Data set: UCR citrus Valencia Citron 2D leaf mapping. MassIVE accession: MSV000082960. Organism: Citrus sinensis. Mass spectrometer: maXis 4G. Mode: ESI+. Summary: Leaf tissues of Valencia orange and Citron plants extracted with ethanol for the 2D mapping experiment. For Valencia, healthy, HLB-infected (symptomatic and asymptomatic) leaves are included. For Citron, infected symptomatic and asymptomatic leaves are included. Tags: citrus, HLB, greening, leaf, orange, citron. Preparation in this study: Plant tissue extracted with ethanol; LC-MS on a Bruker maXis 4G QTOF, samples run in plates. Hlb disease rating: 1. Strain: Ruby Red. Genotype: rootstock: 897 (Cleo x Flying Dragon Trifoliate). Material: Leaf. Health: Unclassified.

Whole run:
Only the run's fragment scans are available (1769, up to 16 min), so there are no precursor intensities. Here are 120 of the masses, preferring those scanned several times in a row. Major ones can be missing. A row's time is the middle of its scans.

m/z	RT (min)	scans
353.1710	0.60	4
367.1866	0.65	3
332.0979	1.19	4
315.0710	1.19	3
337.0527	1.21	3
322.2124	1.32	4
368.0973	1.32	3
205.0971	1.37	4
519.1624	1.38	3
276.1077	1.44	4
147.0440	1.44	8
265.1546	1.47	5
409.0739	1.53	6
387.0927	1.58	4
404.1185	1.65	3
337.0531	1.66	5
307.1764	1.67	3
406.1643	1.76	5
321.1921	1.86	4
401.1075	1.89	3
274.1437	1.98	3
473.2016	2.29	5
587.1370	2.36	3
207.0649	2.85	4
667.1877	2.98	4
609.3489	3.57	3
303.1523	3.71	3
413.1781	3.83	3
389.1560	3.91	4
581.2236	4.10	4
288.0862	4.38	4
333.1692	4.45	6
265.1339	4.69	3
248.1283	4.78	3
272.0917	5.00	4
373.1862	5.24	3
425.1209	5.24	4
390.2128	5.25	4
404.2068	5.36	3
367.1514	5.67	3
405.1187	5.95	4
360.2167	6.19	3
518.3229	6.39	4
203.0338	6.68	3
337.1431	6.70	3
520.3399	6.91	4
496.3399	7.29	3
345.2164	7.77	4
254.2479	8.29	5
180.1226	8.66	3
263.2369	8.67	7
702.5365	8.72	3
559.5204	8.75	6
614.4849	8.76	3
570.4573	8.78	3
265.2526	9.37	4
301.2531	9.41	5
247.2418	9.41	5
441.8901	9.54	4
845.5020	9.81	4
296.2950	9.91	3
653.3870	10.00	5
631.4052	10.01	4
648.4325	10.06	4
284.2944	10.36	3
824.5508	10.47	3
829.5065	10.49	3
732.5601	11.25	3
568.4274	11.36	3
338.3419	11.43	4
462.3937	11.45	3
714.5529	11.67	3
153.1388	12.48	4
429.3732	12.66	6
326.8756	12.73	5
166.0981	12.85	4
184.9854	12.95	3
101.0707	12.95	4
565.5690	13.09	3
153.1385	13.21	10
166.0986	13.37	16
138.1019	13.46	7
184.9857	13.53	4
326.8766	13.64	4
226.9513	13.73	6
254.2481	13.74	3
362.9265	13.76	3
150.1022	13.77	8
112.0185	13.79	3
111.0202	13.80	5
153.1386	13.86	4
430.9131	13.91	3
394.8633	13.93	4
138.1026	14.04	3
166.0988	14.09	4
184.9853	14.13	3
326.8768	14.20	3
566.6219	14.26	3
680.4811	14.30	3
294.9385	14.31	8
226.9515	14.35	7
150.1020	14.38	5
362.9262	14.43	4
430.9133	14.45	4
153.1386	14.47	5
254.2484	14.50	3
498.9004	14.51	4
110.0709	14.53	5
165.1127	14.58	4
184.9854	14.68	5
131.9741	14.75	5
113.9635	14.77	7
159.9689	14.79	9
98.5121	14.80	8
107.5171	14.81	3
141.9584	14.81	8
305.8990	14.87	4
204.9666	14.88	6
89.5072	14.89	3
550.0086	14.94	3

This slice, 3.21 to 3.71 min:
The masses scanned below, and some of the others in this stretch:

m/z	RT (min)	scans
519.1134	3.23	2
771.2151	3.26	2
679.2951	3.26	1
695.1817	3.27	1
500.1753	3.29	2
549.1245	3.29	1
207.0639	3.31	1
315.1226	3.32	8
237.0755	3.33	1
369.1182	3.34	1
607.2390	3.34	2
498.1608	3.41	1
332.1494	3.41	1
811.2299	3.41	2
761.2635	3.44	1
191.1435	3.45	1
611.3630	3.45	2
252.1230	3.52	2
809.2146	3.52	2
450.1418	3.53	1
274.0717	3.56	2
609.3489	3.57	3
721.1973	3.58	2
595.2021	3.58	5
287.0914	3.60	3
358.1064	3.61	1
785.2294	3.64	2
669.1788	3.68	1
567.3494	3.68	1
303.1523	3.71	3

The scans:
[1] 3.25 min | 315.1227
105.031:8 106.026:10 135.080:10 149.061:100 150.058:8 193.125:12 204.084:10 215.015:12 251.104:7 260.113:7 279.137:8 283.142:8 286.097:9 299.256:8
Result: Tentative composition C18H19O5+.

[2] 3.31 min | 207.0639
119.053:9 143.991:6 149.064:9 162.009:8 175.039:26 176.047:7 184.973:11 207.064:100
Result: Ion formula C11H11O4+; adduct and structure open. A better scan would help confirm this.

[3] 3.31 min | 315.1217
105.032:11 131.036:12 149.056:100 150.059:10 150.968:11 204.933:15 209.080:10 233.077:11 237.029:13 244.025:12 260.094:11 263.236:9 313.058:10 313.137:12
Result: Tentative composition C18H19O5+. A better scan would help confirm this. Some main peaks are unassigned, so the spectrum may be mixed.

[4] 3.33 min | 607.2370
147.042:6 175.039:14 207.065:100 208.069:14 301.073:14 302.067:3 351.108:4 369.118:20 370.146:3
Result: Ion C30H39O13+, likely [M+H]+ of C30H38O13; structure open.
Peaks:
- 369.118 C17H21O9+
- 207.065 C11H11O4+
- 175.039 C10H7O3+

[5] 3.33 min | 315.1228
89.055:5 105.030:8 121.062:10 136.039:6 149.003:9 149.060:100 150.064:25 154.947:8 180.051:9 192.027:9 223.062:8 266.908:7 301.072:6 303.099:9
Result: Tentatively Diethylene glycol dibenzoate, O=C(OCCOCCOC(=O)c1ccccc1)c1ccccc1 (C18H18O5, [M+H]+). A better scan would help confirm this.
Peaks:
- 149.060 C9H9O2+
Structure candidates for C18H18O5 [M+H]+, most likely first:
- 0.53 Diethylene glycol dibenzoate, O=C(OCCOCCOC(=O)c1ccccc1)c1ccccc1
- 0.47 something else

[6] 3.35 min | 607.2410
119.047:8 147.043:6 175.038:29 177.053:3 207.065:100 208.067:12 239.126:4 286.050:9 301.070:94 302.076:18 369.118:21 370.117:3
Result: Ion C30H39O13+, likely [M+H]+ of C30H38O13; structure open.
Peaks:
- 369.118 C17H21O9+
- 301.070 C16H13O6+
- 207.065 C11H11O4+
- 175.038 C10H7O3+
- 147.043 C9H7O2+

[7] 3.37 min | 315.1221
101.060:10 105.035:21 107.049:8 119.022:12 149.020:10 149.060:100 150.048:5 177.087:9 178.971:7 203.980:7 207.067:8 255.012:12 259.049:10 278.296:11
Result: Tentatively Diethylene glycol dibenzoate, O=C(OCCOCCOC(=O)c1ccccc1)c1ccccc1 (C18H18O5, [M+H]+).
Peaks:
- 207.067 C11H11O4+
- 149.060 C9H9O2+
- 107.049 C7H7O+
- 105.035 C7H5O+
- 101.060 C5H9O2+
Structure candidates for C18H18O5 [M+H]+, most likely first:
- 0.56 Diethylene glycol dibenzoate, O=C(OCCOCCOC(=O)c1ccccc1)c1ccccc1
- 0.44 something else

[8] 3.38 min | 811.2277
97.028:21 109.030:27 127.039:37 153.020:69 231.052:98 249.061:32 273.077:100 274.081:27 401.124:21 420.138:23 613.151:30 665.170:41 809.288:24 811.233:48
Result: Ion C36H43O21+, likely [M+H]+ of C36H42O21; structure open.
Peaks:
- 811.233 C36H43O21+ (precursor)
- 665.170 C30H33O17+
- 613.151 C30H29O14+
- 401.124 C21H21O8+
- 273.077 C15H13O5+
- 249.061 C9H13O8+
- 127.039 C6H7O3+
- 109.030 C6H5O2+
- 97.028 C5H5O2+

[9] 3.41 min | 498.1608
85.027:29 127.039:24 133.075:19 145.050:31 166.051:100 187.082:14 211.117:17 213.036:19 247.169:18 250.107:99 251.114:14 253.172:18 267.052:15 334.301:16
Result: Tentative composition C22H28NO12+.
Peaks:
- 251.114 C10H19O7+
- 250.107 C13H16NO4+
- 247.169 C16H23O2+
- 211.117 C8H19O6+
- 166.051 C8H8NO3+
- 145.050 C6H9O4+
- 127.039 C6H7O3+
- 85.027 C4H5O2+

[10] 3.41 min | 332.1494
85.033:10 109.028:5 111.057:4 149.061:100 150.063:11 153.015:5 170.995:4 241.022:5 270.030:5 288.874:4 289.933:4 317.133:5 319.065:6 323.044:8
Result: Ion formula C18H22NO5+; adduct and structure open.
Peaks:
- 149.061 C9H9O2+
- 109.028 C6H5O2+

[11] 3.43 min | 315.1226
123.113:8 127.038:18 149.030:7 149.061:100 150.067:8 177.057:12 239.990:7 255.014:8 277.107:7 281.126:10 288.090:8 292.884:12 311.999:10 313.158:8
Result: Tentative composition C18H19O5+.

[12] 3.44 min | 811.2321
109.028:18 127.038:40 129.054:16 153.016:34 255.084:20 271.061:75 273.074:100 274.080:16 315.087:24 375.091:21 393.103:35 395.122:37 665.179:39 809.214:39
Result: Ion C36H43O21+, likely [M+H]+ of C36H42O21; structure open. A better scan would help confirm this.
Peaks:
- 665.179 C34H33O14+
- 393.103 C15H21O12+
- 375.091 C15H19O11+
- 315.087 C17H15O6+
- 273.074 C15H13O5+
- 271.061 C15H11O5+
- 255.084 C12H15O6+
- 129.054 C6H9O3+
- 127.038 C6H7O3+
- 109.028 C6H5O2+

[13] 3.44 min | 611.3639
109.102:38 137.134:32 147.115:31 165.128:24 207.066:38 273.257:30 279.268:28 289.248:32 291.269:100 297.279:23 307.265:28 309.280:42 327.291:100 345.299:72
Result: Small ions: 165.128 C11H17O+, 109.102 C8H13+.

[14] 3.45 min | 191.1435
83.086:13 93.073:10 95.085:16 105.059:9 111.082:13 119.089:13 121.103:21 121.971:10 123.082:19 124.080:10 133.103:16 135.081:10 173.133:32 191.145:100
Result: Ion C13H19O+, likely [M+H]+ of C13H18O; structure open.

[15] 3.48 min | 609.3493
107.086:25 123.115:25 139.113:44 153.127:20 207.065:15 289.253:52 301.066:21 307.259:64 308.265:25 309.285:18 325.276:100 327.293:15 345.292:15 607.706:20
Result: Small ions: 107.086 C8H11+.

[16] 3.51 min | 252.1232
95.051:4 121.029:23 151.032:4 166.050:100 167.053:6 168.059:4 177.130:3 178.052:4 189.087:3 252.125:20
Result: Tentative formulas, best first: C13H18NO4+ 0.76. The first would be C13H17NO4 as [M+H]+. If C13H18NO4+: fragment formulas: 166.050 C8H8NO3+, 121.029 C7H5O2+.

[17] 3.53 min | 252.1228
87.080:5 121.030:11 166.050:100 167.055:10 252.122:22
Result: Tentative composition C13H18NO4+. The call may need more than this one scan.
Peaks:
- 252.122 C13H18NO4+ (precursor)
- 166.050 C8H8NO3+
- 87.080 C5H11O+

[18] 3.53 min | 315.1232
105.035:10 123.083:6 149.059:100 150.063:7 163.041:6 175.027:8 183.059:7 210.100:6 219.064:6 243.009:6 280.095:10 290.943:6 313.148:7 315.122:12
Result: Tentatively Diethylene glycol dibenzoate, O=C(OCCOCCOC(=O)c1ccccc1)c1ccccc1 (C18H18O5, [M+H]+).
Peaks:
- 315.122 C18H19O5+ (precursor)
- 219.064 C12H11O4+
- 149.059 C9H9O2+
Structure candidates for C18H18O5 [M+H]+, most likely first:
- 0.56 Diethylene glycol dibenzoate, O=C(OCCOCCOC(=O)c1ccccc1)c1ccccc1
- 0.44 something else

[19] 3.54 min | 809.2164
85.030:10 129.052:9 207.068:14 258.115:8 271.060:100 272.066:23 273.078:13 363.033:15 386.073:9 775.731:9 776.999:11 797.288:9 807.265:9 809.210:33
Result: Tentative composition C36H41O21+. A better scan would help confirm this.
Peaks:
- 809.210 C36H41O21+ (precursor)
- 363.033 C16H11O10+
- 273.078 C15H13O5+
- 271.060 C15H11O5+

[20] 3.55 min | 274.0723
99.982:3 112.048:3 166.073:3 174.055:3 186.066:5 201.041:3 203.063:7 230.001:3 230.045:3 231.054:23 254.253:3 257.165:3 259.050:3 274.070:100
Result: Tentative composition C14H12NO5+. A better scan would help confirm this.
Peaks:
- 274.070 C14H12NO5+ (precursor)
- 230.045 C12H8NO4+
- 174.055 C10H8NO2+

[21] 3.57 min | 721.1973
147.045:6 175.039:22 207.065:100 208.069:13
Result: Tentative composition C33H37O18+.
Peaks:
- 207.065 C11H11O4+
- 175.039 C10H7O3+
- 147.045 C9H7O2+

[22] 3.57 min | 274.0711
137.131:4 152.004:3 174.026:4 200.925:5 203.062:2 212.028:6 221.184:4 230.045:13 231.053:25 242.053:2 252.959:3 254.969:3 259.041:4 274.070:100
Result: Tentative composition C14H12NO5+.
Peaks:
- 274.070 C14H12NO5+ (precursor)
- 230.045 C12H8NO4+
Structure candidates for C14H11NO5 [M+H]+, most likely first:
- 0.04 1,6,8-trihydroxy-2-methoxy-10H-acridin-9-one, COc1ccc2[nH]c3cc(O)cc(O)c3c(=O)c2c1O
- 0.04 COc1c(N)c(C)c2c3c(C)c(c(=O)oc13)C(=O)C2=O
- 0.03 COc1cc(O)c2c(=O)c3c(O)cc(O)cc3[nH]c2c1 (in silico)
- 0.89 something else

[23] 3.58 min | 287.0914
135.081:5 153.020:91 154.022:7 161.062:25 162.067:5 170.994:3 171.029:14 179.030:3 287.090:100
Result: Ion formula C16H15O5+; adduct and structure open. A better scan would help confirm this.

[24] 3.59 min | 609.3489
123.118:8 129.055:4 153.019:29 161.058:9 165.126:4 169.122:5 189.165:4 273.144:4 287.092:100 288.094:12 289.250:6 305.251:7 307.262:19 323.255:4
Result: Tentative composition C29H53O13+. Another ion of the same compound would help confirm this.
Peaks:
- 307.262 C20H35O2+
- 289.250 C20H33O+
- 287.092 C16H15O5+
- 169.122 C10H17O2+
- 165.126 C11H17O+
- 161.058 C10H9O2+
- 153.019 C7H5O4+
- 129.055 C6H9O3+
- 123.118 C9H15+

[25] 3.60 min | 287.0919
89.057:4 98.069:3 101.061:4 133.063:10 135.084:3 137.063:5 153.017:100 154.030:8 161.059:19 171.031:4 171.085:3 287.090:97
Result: Tentatively isosakuranetin, COc1ccc(C2CC(=O)c3c(O)cc(O)cc3O2)cc1 (C16H14O5, [M+H]+). A better scan would help confirm this.
Peaks:
- 287.090 C16H15O5+ (precursor)
- 161.059 C10H9O2+
- 153.017 C7H5O4+
Structure candidates for C16H14O5 [M+H]+, most likely first:
- 0.53 isosakuranetin, COc1ccc(C2CC(=O)c3c(O)cc(O)cc3O2)cc1
- 0.04 COc1cccc(C2CC(=O)c3c(O)cc(O)cc3O2)c1
- 0.03 Methyl-naringenin, CC1(c2ccc(O)cc2)CC(=O)c2c(O)cc(O)cc2O1
- 0.40 something else

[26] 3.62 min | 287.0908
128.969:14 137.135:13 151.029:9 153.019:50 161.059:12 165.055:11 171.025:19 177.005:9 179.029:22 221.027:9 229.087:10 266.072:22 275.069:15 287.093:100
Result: Ion C16H15O5+, likely [M+H]+ of C16H14O5; structure open.

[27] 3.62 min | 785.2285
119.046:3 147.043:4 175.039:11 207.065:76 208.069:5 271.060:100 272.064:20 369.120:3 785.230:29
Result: Ion formula C38H41O18+; adduct and structure open.
Peaks:
- 785.230 C38H41O18+ (precursor)
- 271.060 C15H11O5+
- 207.065 C11H11O4+
- 175.039 C10H7O3+

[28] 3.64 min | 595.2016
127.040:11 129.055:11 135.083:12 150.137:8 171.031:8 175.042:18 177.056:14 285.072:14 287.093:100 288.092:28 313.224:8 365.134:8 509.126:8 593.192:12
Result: Ion formula C28H35O14+; adduct and structure open.
Peaks:
- 509.126 C23H25O13+
- 287.093 C16H15O5+
- 129.055 C6H9O3+
- 127.040 C6H7O3+

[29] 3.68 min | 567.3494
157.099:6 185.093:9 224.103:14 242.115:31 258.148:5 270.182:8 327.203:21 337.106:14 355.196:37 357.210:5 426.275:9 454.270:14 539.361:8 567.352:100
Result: Ion C27H47N6O7+, likely [M+H]+ of C27H46N6O7; structure open.
Peaks:
- 567.352 C27H47N6O7+ (precursor)
- 454.270 C26H36N3O4+
- 426.275 C25H36N3O3+
- 270.182 C13H24N3O3+
- 258.148 C16H20NO2+
- 224.103 C10H14N3O3+
- 185.093 C8H13N2O3+
Structure candidates for C27H46N6O7 [M+H]+, most likely first:
- 0.09 Cyclo(glycylleucylvalylleucylprolylseryl), CC(C)CC1N=C(O)C(C(C)C)N=C(O)C(CC(C)C)N=C(O)CN=C(O)C(CO)N=C(O)C2CCCN2C1=O
- 0.06 CCC(C)C1NC(=O)CNC(=O)C(CO)NC(=O)C2CCCN2C(=O)C(C(C)CC)NC(=O)C(C(C)C)NC1=O (in silico)
- 0.85 something else

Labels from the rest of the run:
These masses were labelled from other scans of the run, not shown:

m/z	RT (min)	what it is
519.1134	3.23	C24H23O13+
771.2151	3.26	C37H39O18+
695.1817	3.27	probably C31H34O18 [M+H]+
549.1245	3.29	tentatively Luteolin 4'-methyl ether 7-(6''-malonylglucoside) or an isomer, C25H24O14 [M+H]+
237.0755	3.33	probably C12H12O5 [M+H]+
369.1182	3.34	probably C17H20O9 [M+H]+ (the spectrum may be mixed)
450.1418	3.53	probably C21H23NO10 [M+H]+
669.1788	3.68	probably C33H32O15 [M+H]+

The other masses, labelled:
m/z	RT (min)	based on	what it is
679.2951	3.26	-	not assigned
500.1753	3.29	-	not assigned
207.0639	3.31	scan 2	probably C11H11O4+
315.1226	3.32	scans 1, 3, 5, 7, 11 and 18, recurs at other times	tentatively Diethylene glycol dibenzoate, C18H18O5 [M+H]+, usually a lab contaminant (perhaps background, or a peak's tail)
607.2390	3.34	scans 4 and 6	probably C30H38O13 [M+H]+
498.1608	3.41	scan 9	tentatively C22H28NO12+
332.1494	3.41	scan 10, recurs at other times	C18H22NO5+ (perhaps background, or a peak's tail)
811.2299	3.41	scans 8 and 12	probably C36H42O21 [M+H]+
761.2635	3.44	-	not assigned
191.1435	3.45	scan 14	probably C13H18O [M+H]+
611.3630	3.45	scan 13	not assigned
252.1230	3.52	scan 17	tentatively C13H18NO4+
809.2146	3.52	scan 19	tentatively C36H41O21+
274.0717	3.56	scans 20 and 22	tentatively C14H12NO5+
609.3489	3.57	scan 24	tentatively C29H53O13+
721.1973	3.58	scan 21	tentatively C33H37O18+
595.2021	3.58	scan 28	C28H35O14+
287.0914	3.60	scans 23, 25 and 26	tentatively isosakuranetin, C16H14O5 [M+H]+
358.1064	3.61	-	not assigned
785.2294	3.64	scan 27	C38H41O18+
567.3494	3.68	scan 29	probably C27H46N6O7 [M+H]+
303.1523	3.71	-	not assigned